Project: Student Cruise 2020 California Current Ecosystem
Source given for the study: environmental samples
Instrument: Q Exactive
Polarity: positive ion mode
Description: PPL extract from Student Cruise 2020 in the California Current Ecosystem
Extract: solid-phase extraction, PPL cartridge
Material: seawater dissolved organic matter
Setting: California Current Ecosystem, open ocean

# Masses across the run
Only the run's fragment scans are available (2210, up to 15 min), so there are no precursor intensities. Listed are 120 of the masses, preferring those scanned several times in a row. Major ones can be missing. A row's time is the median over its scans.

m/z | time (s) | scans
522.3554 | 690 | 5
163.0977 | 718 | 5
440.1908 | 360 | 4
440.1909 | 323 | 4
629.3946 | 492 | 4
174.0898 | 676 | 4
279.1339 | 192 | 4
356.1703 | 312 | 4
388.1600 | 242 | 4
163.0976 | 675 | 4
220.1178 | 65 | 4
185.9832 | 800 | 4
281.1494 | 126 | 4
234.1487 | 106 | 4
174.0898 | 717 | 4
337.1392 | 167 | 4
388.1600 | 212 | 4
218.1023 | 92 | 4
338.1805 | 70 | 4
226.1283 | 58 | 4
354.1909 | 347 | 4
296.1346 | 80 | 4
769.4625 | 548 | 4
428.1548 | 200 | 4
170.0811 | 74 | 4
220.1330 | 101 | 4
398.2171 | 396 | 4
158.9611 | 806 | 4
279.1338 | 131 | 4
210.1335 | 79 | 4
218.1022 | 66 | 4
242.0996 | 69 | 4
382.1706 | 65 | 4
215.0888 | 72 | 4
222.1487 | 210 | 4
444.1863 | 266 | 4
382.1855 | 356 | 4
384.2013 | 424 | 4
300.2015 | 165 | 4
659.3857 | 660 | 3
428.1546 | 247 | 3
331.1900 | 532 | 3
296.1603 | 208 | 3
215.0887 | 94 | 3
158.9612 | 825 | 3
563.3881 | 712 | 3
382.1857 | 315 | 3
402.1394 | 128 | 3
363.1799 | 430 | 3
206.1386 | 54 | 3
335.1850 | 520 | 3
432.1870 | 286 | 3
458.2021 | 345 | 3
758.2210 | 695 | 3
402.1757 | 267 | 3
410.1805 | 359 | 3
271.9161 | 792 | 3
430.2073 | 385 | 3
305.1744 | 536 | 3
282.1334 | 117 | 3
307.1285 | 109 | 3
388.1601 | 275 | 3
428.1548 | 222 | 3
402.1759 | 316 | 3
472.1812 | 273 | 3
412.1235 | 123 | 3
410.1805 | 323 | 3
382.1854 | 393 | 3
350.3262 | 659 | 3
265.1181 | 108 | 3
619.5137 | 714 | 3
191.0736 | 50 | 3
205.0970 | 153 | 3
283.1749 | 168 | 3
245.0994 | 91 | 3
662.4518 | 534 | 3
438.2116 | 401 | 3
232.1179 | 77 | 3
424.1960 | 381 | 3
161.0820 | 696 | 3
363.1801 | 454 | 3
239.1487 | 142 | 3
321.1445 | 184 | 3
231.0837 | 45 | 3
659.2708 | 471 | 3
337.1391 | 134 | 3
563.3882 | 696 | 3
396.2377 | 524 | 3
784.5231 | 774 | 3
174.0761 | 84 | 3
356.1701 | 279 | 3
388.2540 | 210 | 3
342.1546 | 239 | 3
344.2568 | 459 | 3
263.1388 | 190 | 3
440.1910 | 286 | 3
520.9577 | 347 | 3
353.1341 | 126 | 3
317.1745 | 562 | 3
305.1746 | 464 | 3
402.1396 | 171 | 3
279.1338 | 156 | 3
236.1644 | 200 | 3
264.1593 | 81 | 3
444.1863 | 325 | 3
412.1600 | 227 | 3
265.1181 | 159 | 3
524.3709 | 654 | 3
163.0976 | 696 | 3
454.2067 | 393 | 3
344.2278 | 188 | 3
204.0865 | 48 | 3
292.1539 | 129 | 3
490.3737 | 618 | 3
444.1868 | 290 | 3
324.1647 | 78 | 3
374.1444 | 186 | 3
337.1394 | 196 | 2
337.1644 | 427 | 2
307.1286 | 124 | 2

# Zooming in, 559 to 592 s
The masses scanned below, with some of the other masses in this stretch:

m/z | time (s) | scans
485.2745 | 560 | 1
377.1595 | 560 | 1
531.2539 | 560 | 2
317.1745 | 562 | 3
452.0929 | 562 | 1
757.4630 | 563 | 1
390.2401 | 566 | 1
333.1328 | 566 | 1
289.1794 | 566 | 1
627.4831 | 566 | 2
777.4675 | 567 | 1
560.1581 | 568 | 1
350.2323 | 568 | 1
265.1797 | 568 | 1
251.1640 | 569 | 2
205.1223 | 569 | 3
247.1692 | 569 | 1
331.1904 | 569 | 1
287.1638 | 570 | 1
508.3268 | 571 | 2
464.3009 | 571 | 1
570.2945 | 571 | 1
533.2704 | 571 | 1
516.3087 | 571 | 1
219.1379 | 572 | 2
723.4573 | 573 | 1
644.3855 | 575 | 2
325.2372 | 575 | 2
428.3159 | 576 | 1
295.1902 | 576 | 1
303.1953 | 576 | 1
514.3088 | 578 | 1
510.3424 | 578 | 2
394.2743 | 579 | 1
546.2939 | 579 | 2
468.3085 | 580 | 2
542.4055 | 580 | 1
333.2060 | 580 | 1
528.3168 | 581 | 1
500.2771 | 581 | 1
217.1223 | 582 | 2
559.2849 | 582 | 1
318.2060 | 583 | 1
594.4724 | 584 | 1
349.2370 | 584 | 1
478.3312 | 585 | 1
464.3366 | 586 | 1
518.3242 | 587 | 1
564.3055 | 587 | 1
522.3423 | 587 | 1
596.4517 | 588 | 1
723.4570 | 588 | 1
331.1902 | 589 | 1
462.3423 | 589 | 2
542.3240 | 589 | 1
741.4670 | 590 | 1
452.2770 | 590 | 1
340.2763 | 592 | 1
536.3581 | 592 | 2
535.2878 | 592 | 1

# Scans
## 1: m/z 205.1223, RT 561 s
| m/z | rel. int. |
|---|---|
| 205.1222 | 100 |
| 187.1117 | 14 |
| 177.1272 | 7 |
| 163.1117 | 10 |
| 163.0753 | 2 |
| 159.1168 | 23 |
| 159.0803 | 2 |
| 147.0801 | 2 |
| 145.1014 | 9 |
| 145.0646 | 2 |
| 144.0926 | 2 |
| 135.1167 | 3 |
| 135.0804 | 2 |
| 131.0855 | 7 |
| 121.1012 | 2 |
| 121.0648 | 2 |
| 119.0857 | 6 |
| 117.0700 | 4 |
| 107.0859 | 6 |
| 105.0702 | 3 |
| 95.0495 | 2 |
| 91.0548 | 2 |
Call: The ion is C13H17O2+. (p = 1.00).
Assigned peaks: 91.0548 C7H7+ loss of C6H10O2; 95.0495 C6H7O+ loss of C7H10O; 105.0702 C8H9+ loss of C5H8O2; 107.0859 C8H11+ loss of C5H6O2; 117.0700 C9H9+ loss of C4H8O2; 119.0857 C9H11+ loss of C4H6O2; 121.0648 C8H9O+ loss of C5H8O; 121.1012 C9H13+ loss of C4H4O2; 131.0855 C10H11+ loss of C3H6O2; 135.0804 C9H11O+ loss of C4H6O; 135.1167 C10H15+ loss of C3H2O2; 145.0646 C10H9O+ loss of C3H8O; 145.1014 C11H13+ loss of C2H4O2; 147.0801 C10H11O+ loss of C3H6O; 159.0803 C11H11O+ loss of C2H6O; 159.1168 C12H15+ loss of CH2O2; 163.0753 C10H11O2+ loss of C3H6; 163.1117 C11H15O+ loss of C2H2O; 177.1272 C12H17O+ loss of CO; 187.1117 C13H15O+ loss of H2O; 205.1222 C13H17O2+ precursor

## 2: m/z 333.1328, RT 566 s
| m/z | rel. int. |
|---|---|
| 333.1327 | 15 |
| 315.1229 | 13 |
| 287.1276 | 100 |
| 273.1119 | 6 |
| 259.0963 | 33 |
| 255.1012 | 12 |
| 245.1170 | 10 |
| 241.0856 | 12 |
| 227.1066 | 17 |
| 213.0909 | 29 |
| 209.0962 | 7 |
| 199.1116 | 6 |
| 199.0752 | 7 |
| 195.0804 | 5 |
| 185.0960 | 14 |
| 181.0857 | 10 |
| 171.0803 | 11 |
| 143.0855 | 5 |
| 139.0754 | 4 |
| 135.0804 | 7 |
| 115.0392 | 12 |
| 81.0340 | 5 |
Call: C18H21O6+; most likely C18H20O6 as [M+H]+. No structure assigned. (p = 0.90).
Assigned peaks: 81.0340 C5H5O+; 115.0392 C5H7O3+; 135.0804 C9H11O+ loss of C9H10O5; 139.0754 C8H11O2+ loss of C10H10O4; 143.0855 C11H11+ loss of C7H10O6; 171.0803 C12H11O+ loss of C6H10O5; 181.0857 C10H13O3+ loss of C8H8O3; 185.0960 C13H13O+ loss of C5H8O5; 195.0804 C14H11O+ loss of C4H10O5; 199.0752 C13H11O2+ loss of C5H10O4; 199.1116 C14H15O+ loss of C4H6O5; 209.0962 C15H13O+ loss of C3H8O5; 213.0909 C14H13O2+ loss of C4H8O4; 227.1066 C15H15O2+ loss of C3H6O4; 241.0856 C15H13O3+ loss of C3H8O3; 245.1170 C15H17O3+ loss of C3H4O3; 259.0963 C15H15O4+ loss of C3H6O2; 273.1119 C16H17O4+ loss of C2H4O2; 315.1229 C18H19O5+ loss of H2O; 333.1327 C18H21O6+ precursor

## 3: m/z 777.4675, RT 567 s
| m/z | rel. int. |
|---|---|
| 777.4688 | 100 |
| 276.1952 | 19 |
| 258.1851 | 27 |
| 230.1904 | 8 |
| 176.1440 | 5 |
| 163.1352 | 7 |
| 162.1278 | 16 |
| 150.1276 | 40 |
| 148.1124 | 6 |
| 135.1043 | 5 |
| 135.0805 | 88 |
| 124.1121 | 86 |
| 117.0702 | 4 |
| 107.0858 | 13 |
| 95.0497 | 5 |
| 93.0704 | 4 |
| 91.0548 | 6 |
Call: Low-mass fragments fit 162.1278 C11H16N+, 148.1124 C10H14N+, 135.0805 C9H11O+, 124.1121 C8H14N+, 107.0858 C8H11+, 95.0497 C6H7O+, 91.0548 C7H7+. No confident formula. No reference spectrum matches.

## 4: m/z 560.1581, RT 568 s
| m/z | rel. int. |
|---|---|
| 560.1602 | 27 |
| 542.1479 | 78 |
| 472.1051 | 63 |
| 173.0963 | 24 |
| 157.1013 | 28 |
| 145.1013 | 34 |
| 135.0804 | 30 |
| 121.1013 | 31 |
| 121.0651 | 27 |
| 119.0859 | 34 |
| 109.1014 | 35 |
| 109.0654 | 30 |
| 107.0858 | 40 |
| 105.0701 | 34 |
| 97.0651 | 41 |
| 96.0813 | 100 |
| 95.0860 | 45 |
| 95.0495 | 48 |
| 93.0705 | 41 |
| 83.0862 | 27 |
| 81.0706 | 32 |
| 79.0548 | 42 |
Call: Low-mass fragments fit 157.1013 C12H13+, 145.1013 C11H13+, 135.0804 C9H11O+, 121.1013 C9H13+, 121.0651 C8H9O+, 119.0859 C9H11+, 109.1014 C8H13+, 109.0654 C7H9O+, 107.0858 C8H11+, 105.0701 C8H9+, 97.0651 C6H9O+, 96.0813 C6H10N+, 95.0860 C7H11+, 95.0495 C6H7O+, 93.0705 C7H9+, 83.0862 C6H11+, 81.0706 C6H9+, 79.0548 C6H7+. No confident formula. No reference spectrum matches.

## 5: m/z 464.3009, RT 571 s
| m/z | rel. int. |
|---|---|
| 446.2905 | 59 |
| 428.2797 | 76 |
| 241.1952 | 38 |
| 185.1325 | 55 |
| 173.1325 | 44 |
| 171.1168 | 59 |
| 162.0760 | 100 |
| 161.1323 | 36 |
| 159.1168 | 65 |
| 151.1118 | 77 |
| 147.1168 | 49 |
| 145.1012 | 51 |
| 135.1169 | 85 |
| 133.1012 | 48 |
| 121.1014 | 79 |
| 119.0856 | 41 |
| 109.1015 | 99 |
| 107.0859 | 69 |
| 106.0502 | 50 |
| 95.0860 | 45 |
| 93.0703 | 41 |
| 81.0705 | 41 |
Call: C26H42NO6+; most likely C26H41NO6 as [M+H]+. No structure assigned. (p = 0.88).
Assigned peaks: 81.0705 C6H9+; 93.0703 C7H9+; 95.0860 C7H11+; 106.0502 C3H8NO3+; 107.0859 C8H11+; 109.1015 C8H13+; 119.0856 C9H11+; 121.1014 C9H13+; 133.1012 C10H13+; 135.1169 C10H15+; 145.1012 C11H13+; 147.1168 C11H15+; 151.1118 C10H15O+; 159.1168 C12H15+; 161.1323 C12H17+; 162.0760 C6H12NO4+; 171.1168 C13H15+; 173.1325 C13H17+; 185.1325 C14H17+; 241.1952 C18H25+; 428.2797 C26H38NO4+ loss of 2 H2O; 446.2905 C26H40NO5+ loss of H2O

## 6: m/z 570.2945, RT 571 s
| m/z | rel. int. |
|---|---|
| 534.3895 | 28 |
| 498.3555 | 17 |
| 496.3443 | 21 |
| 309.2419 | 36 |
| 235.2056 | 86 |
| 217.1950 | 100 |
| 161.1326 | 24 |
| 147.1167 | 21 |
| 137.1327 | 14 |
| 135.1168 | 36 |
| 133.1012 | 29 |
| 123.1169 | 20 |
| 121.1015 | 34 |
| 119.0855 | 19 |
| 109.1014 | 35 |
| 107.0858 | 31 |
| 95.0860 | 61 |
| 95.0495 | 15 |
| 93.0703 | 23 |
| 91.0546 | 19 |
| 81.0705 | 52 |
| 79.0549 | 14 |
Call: C25H48NO11S+; most likely C25H44O11S as [M+NH4]+. No structure assigned. (p = 0.84).
Assigned peaks: 79.0549 C6H7+; 81.0705 C6H9+; 91.0546 C7H7+; 93.0703 C7H9+; 95.0495 C6H7O+; 95.0860 C7H11+; 107.0858 C8H11+; 109.1014 C8H13+; 119.0855 C9H11+; 121.1015 C9H13+; 123.1169 C9H15+; 133.1012 C10H13+; 135.1168 C10H15+; 137.1327 C10H17+; 147.1167 C11H15+; 161.1326 C12H17+; 217.1950 C16H25+; 235.2056 C16H27O+

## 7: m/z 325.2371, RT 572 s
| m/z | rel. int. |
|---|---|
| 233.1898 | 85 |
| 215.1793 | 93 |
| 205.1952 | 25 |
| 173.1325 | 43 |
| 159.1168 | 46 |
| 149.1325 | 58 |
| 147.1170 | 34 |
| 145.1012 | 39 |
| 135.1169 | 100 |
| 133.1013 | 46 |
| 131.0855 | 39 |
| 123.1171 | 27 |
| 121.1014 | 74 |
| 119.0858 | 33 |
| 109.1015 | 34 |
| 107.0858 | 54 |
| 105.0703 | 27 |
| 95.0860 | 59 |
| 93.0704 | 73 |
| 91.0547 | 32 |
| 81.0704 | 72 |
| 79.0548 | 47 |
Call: Probably MG 16:3, C19H32O4, as [M+H]+. (p = 0.87).
Assigned peaks: 79.0548 C6H7+; 81.0704 C6H9+; 91.0547 C7H7+; 93.0704 C7H9+; 95.0860 C7H11+; 105.0703 C8H9+; 107.0858 C8H11+; 109.1015 C8H13+; 119.0858 C9H11+; 121.1014 C9H13+; 123.1171 C9H15+; 131.0855 C10H11+; 133.1013 C10H13+ loss of C9H20O4; 135.1169 C10H15+ loss of C9H18O4; 145.1012 C11H13+; 147.1170 C11H15+ loss of C8H18O4; 149.1325 C11H17+ loss of C8H16O4; 159.1168 C12H15+; 173.1325 C13H17+; 205.1952 C15H25+ loss of C4H8O4; 215.1793 C16H23+; 233.1898 C16H25O+ loss of C3H8O3

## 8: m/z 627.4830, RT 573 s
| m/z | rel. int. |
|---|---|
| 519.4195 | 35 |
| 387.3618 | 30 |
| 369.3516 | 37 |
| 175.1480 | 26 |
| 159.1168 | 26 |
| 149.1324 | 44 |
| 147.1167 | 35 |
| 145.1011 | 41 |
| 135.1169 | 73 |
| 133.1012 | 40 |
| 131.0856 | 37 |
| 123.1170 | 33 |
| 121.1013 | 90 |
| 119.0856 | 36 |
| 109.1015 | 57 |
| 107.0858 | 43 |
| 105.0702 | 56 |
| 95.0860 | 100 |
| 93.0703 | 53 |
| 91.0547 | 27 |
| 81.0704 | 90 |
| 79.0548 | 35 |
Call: C36H67O8+; most likely C36H66O8 as [M+H]+. No structure assigned. (p = 0.84).
Assigned peaks: 79.0548 C6H7+; 81.0704 C6H9+; 91.0547 C7H7+; 93.0703 C7H9+; 95.0860 C7H11+; 105.0702 C8H9+; 107.0858 C8H11+; 109.1015 C8H13+; 119.0856 C9H11+; 121.1013 C9H13+; 123.1170 C9H15+; 131.0856 C10H11+; 133.1012 C10H13+; 135.1169 C10H15+; 145.1011 C11H13+; 147.1167 C11H15+; 149.1324 C11H17+; 159.1168 C12H15+; 175.1480 C13H19+

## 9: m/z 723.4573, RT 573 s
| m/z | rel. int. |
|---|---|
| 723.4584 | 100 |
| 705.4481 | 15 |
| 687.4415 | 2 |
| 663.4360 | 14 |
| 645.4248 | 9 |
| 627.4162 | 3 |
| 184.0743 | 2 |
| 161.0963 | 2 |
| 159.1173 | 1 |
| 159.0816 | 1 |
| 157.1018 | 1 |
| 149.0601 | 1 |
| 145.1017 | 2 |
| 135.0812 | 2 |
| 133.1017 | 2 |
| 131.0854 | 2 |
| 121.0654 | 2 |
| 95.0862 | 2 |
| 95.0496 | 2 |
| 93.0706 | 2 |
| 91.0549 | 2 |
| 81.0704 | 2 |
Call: Tentative composition C42H63N2O8+. (p = 0.54).
Assigned peaks: 81.0704 C6H9+; 91.0549 C7H7+; 93.0706 C7H9+; 95.0496 C6H7O+; 95.0862 C7H11+; 121.0654 C8H9O+; 131.0854 C10H11+; 133.1017 C10H13+; 135.0812 C9H11O+; 145.1017 C11H13+; 149.0601 C9H9O2+; 157.1018 C12H13+; 159.0816 C11H11O+; 159.1173 C12H15+; 161.0963 C11H13O+; 627.4162 C40H55N2O4+; 645.4248 C37H59NO8+•; 705.4481 C42H61N2O7+ loss of H2O; 723.4584 C42H63N2O8+ precursor

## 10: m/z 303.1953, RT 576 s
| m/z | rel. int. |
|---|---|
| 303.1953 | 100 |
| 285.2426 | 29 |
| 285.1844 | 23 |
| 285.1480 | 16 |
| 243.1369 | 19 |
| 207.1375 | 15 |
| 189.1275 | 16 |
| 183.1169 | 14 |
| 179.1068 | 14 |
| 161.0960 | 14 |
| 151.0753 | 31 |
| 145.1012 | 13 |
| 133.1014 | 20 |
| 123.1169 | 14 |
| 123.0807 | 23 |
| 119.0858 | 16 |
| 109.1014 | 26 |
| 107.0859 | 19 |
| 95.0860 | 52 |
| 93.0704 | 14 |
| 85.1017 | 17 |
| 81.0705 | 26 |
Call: Low-mass fragments fit 145.1012 C11H13+, 133.1014 C10H13+, 123.1169 C9H15+, 123.0807 C8H11O+, 119.0858 C9H11+, 109.1014 C8H13+, 107.0859 C8H11+, 95.0860 C7H11+, 93.0704 C7H9+, 85.1017 C6H13+, 81.0705 C6H9+. No confident formula. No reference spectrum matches.

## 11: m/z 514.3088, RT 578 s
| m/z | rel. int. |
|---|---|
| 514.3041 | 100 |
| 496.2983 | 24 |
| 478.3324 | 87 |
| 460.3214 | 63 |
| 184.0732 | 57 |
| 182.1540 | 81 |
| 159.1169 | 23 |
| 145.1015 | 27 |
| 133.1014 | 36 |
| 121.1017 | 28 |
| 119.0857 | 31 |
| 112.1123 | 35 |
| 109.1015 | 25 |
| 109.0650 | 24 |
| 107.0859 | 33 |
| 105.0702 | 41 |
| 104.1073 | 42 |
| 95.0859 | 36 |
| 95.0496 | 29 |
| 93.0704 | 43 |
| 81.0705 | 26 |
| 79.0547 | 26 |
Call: Low-mass fragments fit 159.1169 C12H15+, 145.1015 C11H13+, 133.1014 C10H13+, 121.1017 C9H13+, 119.0857 C9H11+, 112.1123 C7H14N+, 109.1015 C8H13+, 109.0650 C7H9O+, 107.0859 C8H11+, 105.0702 C8H9+, 104.1073 C5H14NO+, 95.0859 C7H11+, 95.0496 C6H7O+, 93.0704 C7H9+, 81.0705 C6H9+, 79.0547 C6H7+. Possible markers: 104.1073 (choline). No confident formula. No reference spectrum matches.

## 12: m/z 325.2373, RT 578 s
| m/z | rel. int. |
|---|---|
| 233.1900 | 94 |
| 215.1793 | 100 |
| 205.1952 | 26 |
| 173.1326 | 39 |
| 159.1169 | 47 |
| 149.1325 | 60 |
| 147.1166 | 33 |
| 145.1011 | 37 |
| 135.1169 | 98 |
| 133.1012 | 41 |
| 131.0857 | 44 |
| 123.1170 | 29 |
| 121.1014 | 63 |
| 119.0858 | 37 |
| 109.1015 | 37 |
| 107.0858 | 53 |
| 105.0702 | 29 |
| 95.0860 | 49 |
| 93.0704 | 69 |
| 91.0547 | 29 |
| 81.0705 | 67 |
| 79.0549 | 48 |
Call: Probably MG 16:3, C19H32O4, as [M+H]+. (p = 0.87).
Assigned peaks: 79.0549 C6H7+; 81.0705 C6H9+; 91.0547 C7H7+; 93.0704 C7H9+; 95.0860 C7H11+; 105.0702 C8H9+; 107.0858 C8H11+; 109.1015 C8H13+; 119.0858 C9H11+; 121.1014 C9H13+; 123.1170 C9H15+; 131.0857 C10H11+; 133.1012 C10H13+ loss of C9H20O4; 135.1169 C10H15+ loss of C9H18O4; 145.1011 C11H13+; 147.1166 C11H15+ loss of C8H18O4; 149.1325 C11H17+ loss of C8H16O4; 159.1169 C12H15+; 173.1326 C13H17+; 205.1952 C15H25+ loss of C4H8O4; 215.1793 C16H23+; 233.1900 C16H25O+ loss of C3H8O3

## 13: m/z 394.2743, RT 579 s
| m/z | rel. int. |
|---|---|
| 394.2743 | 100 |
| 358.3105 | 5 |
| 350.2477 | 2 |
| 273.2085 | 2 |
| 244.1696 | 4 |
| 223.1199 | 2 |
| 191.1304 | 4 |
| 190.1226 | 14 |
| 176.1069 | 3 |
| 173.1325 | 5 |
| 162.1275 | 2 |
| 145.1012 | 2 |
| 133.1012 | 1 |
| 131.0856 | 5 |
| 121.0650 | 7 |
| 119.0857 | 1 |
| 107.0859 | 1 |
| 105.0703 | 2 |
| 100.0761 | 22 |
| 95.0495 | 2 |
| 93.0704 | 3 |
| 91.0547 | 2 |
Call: Low-mass fragments fit 173.1325 C13H17+, 145.1012 C11H13+, 133.1012 C10H13+, 131.0856 C10H11+, 121.0650 C8H9O+, 119.0857 C9H11+, 107.0859 C8H11+, 105.0703 C8H9+, 100.0761 C5H10NO+, 95.0495 C6H7O+, 93.0704 C7H9+, 91.0547 C7H7+. No confident formula. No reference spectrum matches.

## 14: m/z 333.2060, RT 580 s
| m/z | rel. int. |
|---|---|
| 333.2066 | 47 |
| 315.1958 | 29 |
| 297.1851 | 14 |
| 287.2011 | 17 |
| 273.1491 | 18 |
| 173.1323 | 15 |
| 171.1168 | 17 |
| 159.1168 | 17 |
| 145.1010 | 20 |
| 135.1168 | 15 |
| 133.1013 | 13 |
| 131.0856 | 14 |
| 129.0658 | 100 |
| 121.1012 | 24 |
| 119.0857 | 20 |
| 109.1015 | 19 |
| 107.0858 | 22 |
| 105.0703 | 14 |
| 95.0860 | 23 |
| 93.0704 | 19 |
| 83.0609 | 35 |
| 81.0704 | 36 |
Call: The ion is C20H29O4+. (p = 1.00).
Assigned peaks: 81.0704 C6H9+; 93.0704 C7H9+; 95.0860 C7H11+; 105.0703 C8H9+; 107.0858 C8H11+; 109.1015 C8H13+; 119.0857 C9H11+; 121.1012 C9H13+; 131.0856 C10H11+; 133.1013 C10H13+; 135.1168 C10H15+ loss of C10H14O4; 145.1010 C11H13+ loss of C9H16O4; 159.1168 C12H15+ loss of C8H14O4; 171.1168 C13H15+ loss of C7H14O4; 173.1323 C13H17+ loss of C7H12O4; 273.1491 C17H21O3+ loss of C3H8O; 287.2011 C19H27O2+ loss of CH2O2; 297.1851 C20H25O2+ loss of 2 H2O; 315.1958 C20H27O3+ loss of H2O; 333.2066 C20H29O4+ precursor

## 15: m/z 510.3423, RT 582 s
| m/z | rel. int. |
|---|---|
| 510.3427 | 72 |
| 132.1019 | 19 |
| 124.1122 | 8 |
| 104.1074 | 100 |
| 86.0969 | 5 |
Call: Likely LDGCC 18:4, CCC=CCC=CCC=CCC=CCCCCC(=O)OCC(O)COC(OCC[N+](C)(C)C)C(=O)[O-] or a close isomer (C28H47NO7, [M+H]+). (p = 0.76). Class: Fatty Acyls.
Assigned peaks: 86.0969 C5H12N+; 104.1074 C5H14NO+; 124.1122 C8H14N+; 132.1019 C6H14NO2+; 510.3427 C28H48NO7+ precursor

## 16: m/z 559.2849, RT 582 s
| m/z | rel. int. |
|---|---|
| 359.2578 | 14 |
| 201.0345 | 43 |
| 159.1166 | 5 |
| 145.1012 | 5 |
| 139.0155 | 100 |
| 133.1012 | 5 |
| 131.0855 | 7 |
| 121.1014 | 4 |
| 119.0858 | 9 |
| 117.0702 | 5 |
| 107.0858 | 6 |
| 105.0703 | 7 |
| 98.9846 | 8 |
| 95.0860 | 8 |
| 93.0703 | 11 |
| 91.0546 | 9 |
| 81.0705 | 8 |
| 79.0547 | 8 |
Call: Tentative composition C28H48O7PS+. (p = 0.85).
Assigned peaks: 79.0547 C6H7+; 81.0705 C6H9+; 91.0546 C7H7+; 93.0703 C7H9+; 95.0860 C7H11+; 98.9846 H4O4P+; 105.0703 C8H9+; 107.0858 C8H11+; 117.0702 C9H9+; 119.0858 C9H11+; 121.1014 C9H13+; 131.0855 C10H11+; 133.1012 C10H13+; 139.0155 C3H8O4P+; 145.1012 C11H13+; 159.1166 C12H15+

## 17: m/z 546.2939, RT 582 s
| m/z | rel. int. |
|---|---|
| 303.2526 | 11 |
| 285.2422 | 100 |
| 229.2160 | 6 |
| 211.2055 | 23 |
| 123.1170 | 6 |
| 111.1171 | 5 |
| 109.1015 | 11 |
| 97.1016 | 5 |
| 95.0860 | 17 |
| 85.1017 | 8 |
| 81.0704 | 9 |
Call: The ion is C23H48NO11S+.

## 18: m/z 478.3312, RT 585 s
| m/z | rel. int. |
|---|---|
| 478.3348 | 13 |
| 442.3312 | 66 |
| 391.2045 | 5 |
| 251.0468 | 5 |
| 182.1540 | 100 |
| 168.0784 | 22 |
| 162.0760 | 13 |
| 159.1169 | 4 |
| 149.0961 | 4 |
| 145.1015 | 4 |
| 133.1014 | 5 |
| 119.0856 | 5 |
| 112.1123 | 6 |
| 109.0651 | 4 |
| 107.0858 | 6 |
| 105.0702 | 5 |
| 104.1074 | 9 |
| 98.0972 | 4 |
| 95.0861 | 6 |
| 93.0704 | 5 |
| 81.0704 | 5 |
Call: Low-mass fragments fit 133.1014 C10H13+, 119.0856 C9H11+, 112.1123 C7H14N+, 107.0858 C8H11+, 104.1074 C5H14NO+, 95.0861 C7H11+. No confident formula. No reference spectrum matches.

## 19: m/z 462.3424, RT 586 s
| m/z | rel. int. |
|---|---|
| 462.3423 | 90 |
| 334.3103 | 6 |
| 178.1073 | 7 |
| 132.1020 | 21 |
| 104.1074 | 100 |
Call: Tentatively LDGCC 14:0, CCCCCCCCCCCCCC(=O)OCC(O)COC(OCC[N+](C)(C)C)C(=O)[O-] or a related isomer (C24H47NO7, [M+H]+). (p = 0.65).
Chance of each structure for C24H47NO7 [M+H]+: 44% LDGCC 14:0, CCCCCCCCCCCCCC(=O)OCC(O)COC(OCC[N+](C)(C)C)C(=O)[O-]; 56% not listed
Assigned peaks: 104.1074 C5H14NO+; 132.1020 C6H14NO2+; 178.1073 C7H16NO4+; 462.3423 C24H48NO7+ precursor

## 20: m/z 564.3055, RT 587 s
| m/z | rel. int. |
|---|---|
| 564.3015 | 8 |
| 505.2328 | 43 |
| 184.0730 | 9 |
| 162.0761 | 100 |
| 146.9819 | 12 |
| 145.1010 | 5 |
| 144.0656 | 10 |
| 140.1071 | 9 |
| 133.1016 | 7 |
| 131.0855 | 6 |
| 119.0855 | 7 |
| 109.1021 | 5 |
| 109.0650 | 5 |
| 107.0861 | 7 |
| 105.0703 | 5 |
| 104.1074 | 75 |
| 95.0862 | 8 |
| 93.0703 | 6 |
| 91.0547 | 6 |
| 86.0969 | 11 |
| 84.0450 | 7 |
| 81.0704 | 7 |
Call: Probably LPC 20:5, C28H48NO7P, as [M+Na]+. (p = 0.75).
Assigned peaks: 81.0704 C6H9+; 84.0450 C4H6NO+; 86.0969 C5H12N+; 91.0547 C7H7+; 93.0703 C7H9+; 95.0862 C7H11+; 104.1074 C5H14NO+; 105.0703 C8H9+; 107.0861 C8H11+; 109.0650 C7H9O+; 109.1021 C8H13+; 119.0855 C9H11+; 131.0855 C10H11+; 133.1016 C10H13+; 140.1071 C8H14NO+; 144.0656 C6H10NO3+; 145.1010 C11H13+; 146.9819 C2H5NaO4P+; 162.0761 C6H12NO4+; 505.2328 C25H39NaO7P+ loss of C3H9N; 564.3015 C28H48NNaO7P+ precursor

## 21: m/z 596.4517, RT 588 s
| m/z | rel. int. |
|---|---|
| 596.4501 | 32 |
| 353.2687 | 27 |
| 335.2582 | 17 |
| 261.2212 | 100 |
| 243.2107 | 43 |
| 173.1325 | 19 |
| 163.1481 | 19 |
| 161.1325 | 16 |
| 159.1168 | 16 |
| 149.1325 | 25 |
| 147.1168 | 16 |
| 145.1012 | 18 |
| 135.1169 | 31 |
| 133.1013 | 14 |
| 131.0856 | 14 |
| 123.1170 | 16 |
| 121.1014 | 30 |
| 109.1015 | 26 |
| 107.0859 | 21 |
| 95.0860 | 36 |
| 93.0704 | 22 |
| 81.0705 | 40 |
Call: The ion is C34H62NO7+. (p = 0.98).
Assigned peaks: 81.0705 C6H9+; 93.0704 C7H9+; 95.0860 C7H11+; 107.0859 C8H11+; 109.1015 C8H13+; 121.1014 C9H13+; 123.1170 C9H15+; 131.0856 C10H11+; 133.1013 C10H13+; 135.1169 C10H15+; 145.1012 C11H13+; 147.1168 C11H15+; 149.1325 C11H17+; 159.1168 C12H15+; 161.1325 C12H17+; 163.1481 C12H19+; 173.1325 C13H17+; 243.2107 C18H27+; 261.2212 C18H29O+; 335.2582 C21H35O3+; 353.2687 C21H37O4+; 596.4501 C34H62NO7+ precursor

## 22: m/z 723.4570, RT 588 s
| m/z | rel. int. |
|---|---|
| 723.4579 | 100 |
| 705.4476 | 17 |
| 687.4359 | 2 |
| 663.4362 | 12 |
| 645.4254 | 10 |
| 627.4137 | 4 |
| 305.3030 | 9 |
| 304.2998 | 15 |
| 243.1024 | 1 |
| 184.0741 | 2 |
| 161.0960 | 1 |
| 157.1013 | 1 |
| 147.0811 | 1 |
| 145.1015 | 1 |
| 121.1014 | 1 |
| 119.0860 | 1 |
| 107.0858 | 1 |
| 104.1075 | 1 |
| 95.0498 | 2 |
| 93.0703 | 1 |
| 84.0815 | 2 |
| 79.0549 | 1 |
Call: Tentative composition C42H63N2O8+. (p = 0.57).
Assigned peaks: 79.0549 C6H7+; 84.0815 C5H10N+; 93.0703 C7H9+; 95.0498 C6H7O+; 104.1075 C5H14NO+; 107.0858 C8H11+; 119.0860 C9H11+; 121.1014 C9H13+; 145.1015 C11H13+; 147.0811 C10H11O+; 157.1013 C12H13+; 161.0960 C11H13O+; 243.1024 C15H15O3+; 304.2998 C21H38N+; 627.4137 C37H57NO7+•; 645.4254 C37H59NO8+•; 705.4476 C42H61N2O7+ loss of H2O; 723.4579 C42H63N2O8+ precursor

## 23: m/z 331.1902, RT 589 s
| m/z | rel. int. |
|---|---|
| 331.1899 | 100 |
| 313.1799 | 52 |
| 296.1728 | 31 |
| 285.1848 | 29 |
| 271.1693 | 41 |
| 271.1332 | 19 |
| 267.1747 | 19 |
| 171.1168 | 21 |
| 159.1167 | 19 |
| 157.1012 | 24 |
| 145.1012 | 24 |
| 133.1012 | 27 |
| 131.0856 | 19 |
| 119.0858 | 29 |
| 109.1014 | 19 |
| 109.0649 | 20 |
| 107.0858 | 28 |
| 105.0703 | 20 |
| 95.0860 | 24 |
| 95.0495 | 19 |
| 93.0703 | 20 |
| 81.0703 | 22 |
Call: The ion is C20H27O4+. (p = 1.00).
Assigned peaks: 81.0703 C6H9+; 93.0703 C7H9+; 95.0495 C6H7O+; 95.0860 C7H11+; 105.0703 C8H9+; 107.0858 C8H11+; 109.0649 C7H9O+; 109.1014 C8H13+; 119.0858 C9H11+; 131.0856 C10H11+; 133.1012 C10H13+ loss of C10H14O4; 145.1012 C11H13+ loss of C9H14O4; 157.1012 C12H13+ loss of C8H14O4; 159.1167 C12H15+ loss of C8H12O4; 171.1168 C13H15+ loss of C7H12O4; 267.1747 C19H23O+ loss of CH2O2 + H2O; 271.1332 C17H19O3+ loss of C3H8O; 271.1693 C18H23O2+ loss of C2H4O2; 285.1848 C19H25O2+ loss of CH2O2; 313.1799 C20H25O3+ loss of H2O; 331.1899 C20H27O4+ precursor

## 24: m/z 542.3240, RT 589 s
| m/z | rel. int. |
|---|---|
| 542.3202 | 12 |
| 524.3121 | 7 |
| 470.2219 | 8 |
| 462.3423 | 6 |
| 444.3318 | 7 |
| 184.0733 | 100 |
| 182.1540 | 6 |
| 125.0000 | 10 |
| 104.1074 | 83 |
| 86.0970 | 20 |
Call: Comes out with scan 20, and together they fit one molecule, C28H48NO7P, as [M+Na]+ there and [M+H]+ here. Lipid: LPC 20:5 (C28H48NO7P, [M+H]+).
Assigned peaks: 86.0970 C5H12N+; 104.1074 C5H14NO+; 125.0000 C2H6O4P+; 182.1540 C11H20NO+; 184.0733 C5H15NO4P+; 542.3202 C28H49NO7P+ precursor

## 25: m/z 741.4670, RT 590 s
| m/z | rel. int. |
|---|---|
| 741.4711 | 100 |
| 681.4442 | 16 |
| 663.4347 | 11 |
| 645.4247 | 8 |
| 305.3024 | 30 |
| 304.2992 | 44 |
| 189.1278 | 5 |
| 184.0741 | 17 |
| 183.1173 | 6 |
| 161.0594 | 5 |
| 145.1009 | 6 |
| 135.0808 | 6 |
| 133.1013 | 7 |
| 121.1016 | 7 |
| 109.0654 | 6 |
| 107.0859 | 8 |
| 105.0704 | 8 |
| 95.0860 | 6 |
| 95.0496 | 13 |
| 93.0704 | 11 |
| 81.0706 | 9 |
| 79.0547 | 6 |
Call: Low-mass fragments fit 135.0808 C9H11O+, 133.1013 C10H13+, 121.1016 C9H13+, 109.0654 C7H9O+, 107.0859 C8H11+, 105.0704 C8H9+, 95.0860 C7H11+, 95.0496 C6H7O+, 93.0704 C7H9+, 81.0706 C6H9+, 79.0547 C6H7+. No confident formula. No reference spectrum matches.

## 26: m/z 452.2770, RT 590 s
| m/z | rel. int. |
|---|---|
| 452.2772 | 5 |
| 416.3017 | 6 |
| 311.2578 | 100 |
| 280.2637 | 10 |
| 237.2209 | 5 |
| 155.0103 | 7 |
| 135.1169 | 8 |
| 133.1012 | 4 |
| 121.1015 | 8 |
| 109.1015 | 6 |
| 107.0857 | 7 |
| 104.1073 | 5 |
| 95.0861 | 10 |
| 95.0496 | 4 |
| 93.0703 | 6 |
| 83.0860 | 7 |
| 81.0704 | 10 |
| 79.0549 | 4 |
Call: Fragments are those of a lysophosphatidylethanolamine. Mass fits LPE 16:1, C21H42NO7P, as [M+H]+.
Assigned peaks: 79.0549 C6H7+; 81.0704 C6H9+; 83.0860 C6H11+; 93.0703 C7H9+; 95.0496 C6H7O+; 95.0861 C7H11+; 107.0857 C8H11+; 109.1015 C8H13+; 121.1015 C9H13+; 133.1012 C10H13+; 135.1169 C10H15+; 155.0103 C3H8O5P+; 280.2637 C18H34NO+ loss of C3H9O6P; 452.2772 C21H43NO7P+ precursor

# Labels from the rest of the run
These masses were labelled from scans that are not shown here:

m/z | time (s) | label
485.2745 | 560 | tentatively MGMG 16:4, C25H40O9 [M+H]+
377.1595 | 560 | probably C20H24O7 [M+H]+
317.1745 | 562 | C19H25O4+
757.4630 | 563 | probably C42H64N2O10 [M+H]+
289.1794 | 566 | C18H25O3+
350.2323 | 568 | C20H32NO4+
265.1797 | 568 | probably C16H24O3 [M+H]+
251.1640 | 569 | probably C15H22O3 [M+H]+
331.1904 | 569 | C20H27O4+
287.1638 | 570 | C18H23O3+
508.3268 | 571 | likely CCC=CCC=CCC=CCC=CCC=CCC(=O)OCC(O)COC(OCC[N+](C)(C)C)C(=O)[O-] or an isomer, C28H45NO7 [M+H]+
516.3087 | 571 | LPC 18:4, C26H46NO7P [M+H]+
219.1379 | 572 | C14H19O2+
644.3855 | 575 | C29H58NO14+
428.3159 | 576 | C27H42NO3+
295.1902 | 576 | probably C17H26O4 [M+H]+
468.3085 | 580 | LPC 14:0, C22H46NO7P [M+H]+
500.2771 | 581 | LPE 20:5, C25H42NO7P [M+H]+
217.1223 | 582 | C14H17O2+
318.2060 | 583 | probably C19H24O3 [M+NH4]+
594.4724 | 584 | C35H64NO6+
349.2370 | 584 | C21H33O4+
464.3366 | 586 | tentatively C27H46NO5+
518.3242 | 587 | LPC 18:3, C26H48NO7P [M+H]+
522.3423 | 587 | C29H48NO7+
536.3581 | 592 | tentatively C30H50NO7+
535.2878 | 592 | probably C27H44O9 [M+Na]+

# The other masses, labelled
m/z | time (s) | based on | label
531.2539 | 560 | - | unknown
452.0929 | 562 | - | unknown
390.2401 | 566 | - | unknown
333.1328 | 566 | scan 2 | probably C18H20O6 [M+H]+
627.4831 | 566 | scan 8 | probably C36H66O8 [M+H]+
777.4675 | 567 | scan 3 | unknown
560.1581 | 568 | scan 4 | unknown
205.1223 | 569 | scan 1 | C13H17O2+
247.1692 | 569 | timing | probably [M+H-H2O]+ of the molecule that gives 265.1797 (C16H24O3)
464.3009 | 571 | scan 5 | probably C26H41NO6 [M+H]+
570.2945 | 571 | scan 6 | probably C25H44O11S [M+NH4]+
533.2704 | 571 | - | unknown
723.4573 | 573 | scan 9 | tentatively C42H63N2O8+
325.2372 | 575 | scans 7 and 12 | likely MG 16:3, C19H32O4 [M+H]+
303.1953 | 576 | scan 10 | unknown
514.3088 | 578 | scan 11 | unknown
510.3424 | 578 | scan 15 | likely LDGCC 18:4 or an isomer, C28H47NO7 [M+H]+
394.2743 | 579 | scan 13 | unknown
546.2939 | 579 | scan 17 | probably C23H48NO11S+
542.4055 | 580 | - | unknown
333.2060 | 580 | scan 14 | C20H29O4+
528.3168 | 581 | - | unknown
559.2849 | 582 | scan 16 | tentatively C28H48O7PS+
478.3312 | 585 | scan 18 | unknown
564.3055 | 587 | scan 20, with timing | probably [M+Na]+ of the molecule that gives 542.3240 (LPC 20:5)
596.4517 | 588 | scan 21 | C34H62NO7+
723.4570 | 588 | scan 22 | tentatively C42H63N2O8+
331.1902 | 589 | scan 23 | C20H27O4+
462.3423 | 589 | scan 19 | tentatively LDGCC 14:0 or an isomer, C24H47NO7 [M+H]+
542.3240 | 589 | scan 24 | LPC 20:5, C28H48NO7P [M+H]+
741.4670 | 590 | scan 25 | unknown
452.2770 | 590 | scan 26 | LPE 16:1, C21H42NO7P [M+H]+
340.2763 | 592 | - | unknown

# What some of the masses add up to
- At 568 s, 2 masses probably come from one molecule, C16H24O3: 265.1797 [M+H]+ and 247.1692 [M+H-H2O]+.
- At 589 s, 2 masses probably come from one molecule, LPC 20:5 (C28H48NO7P): 542.3240 [M+H]+ and 564.3055 [M+Na]+.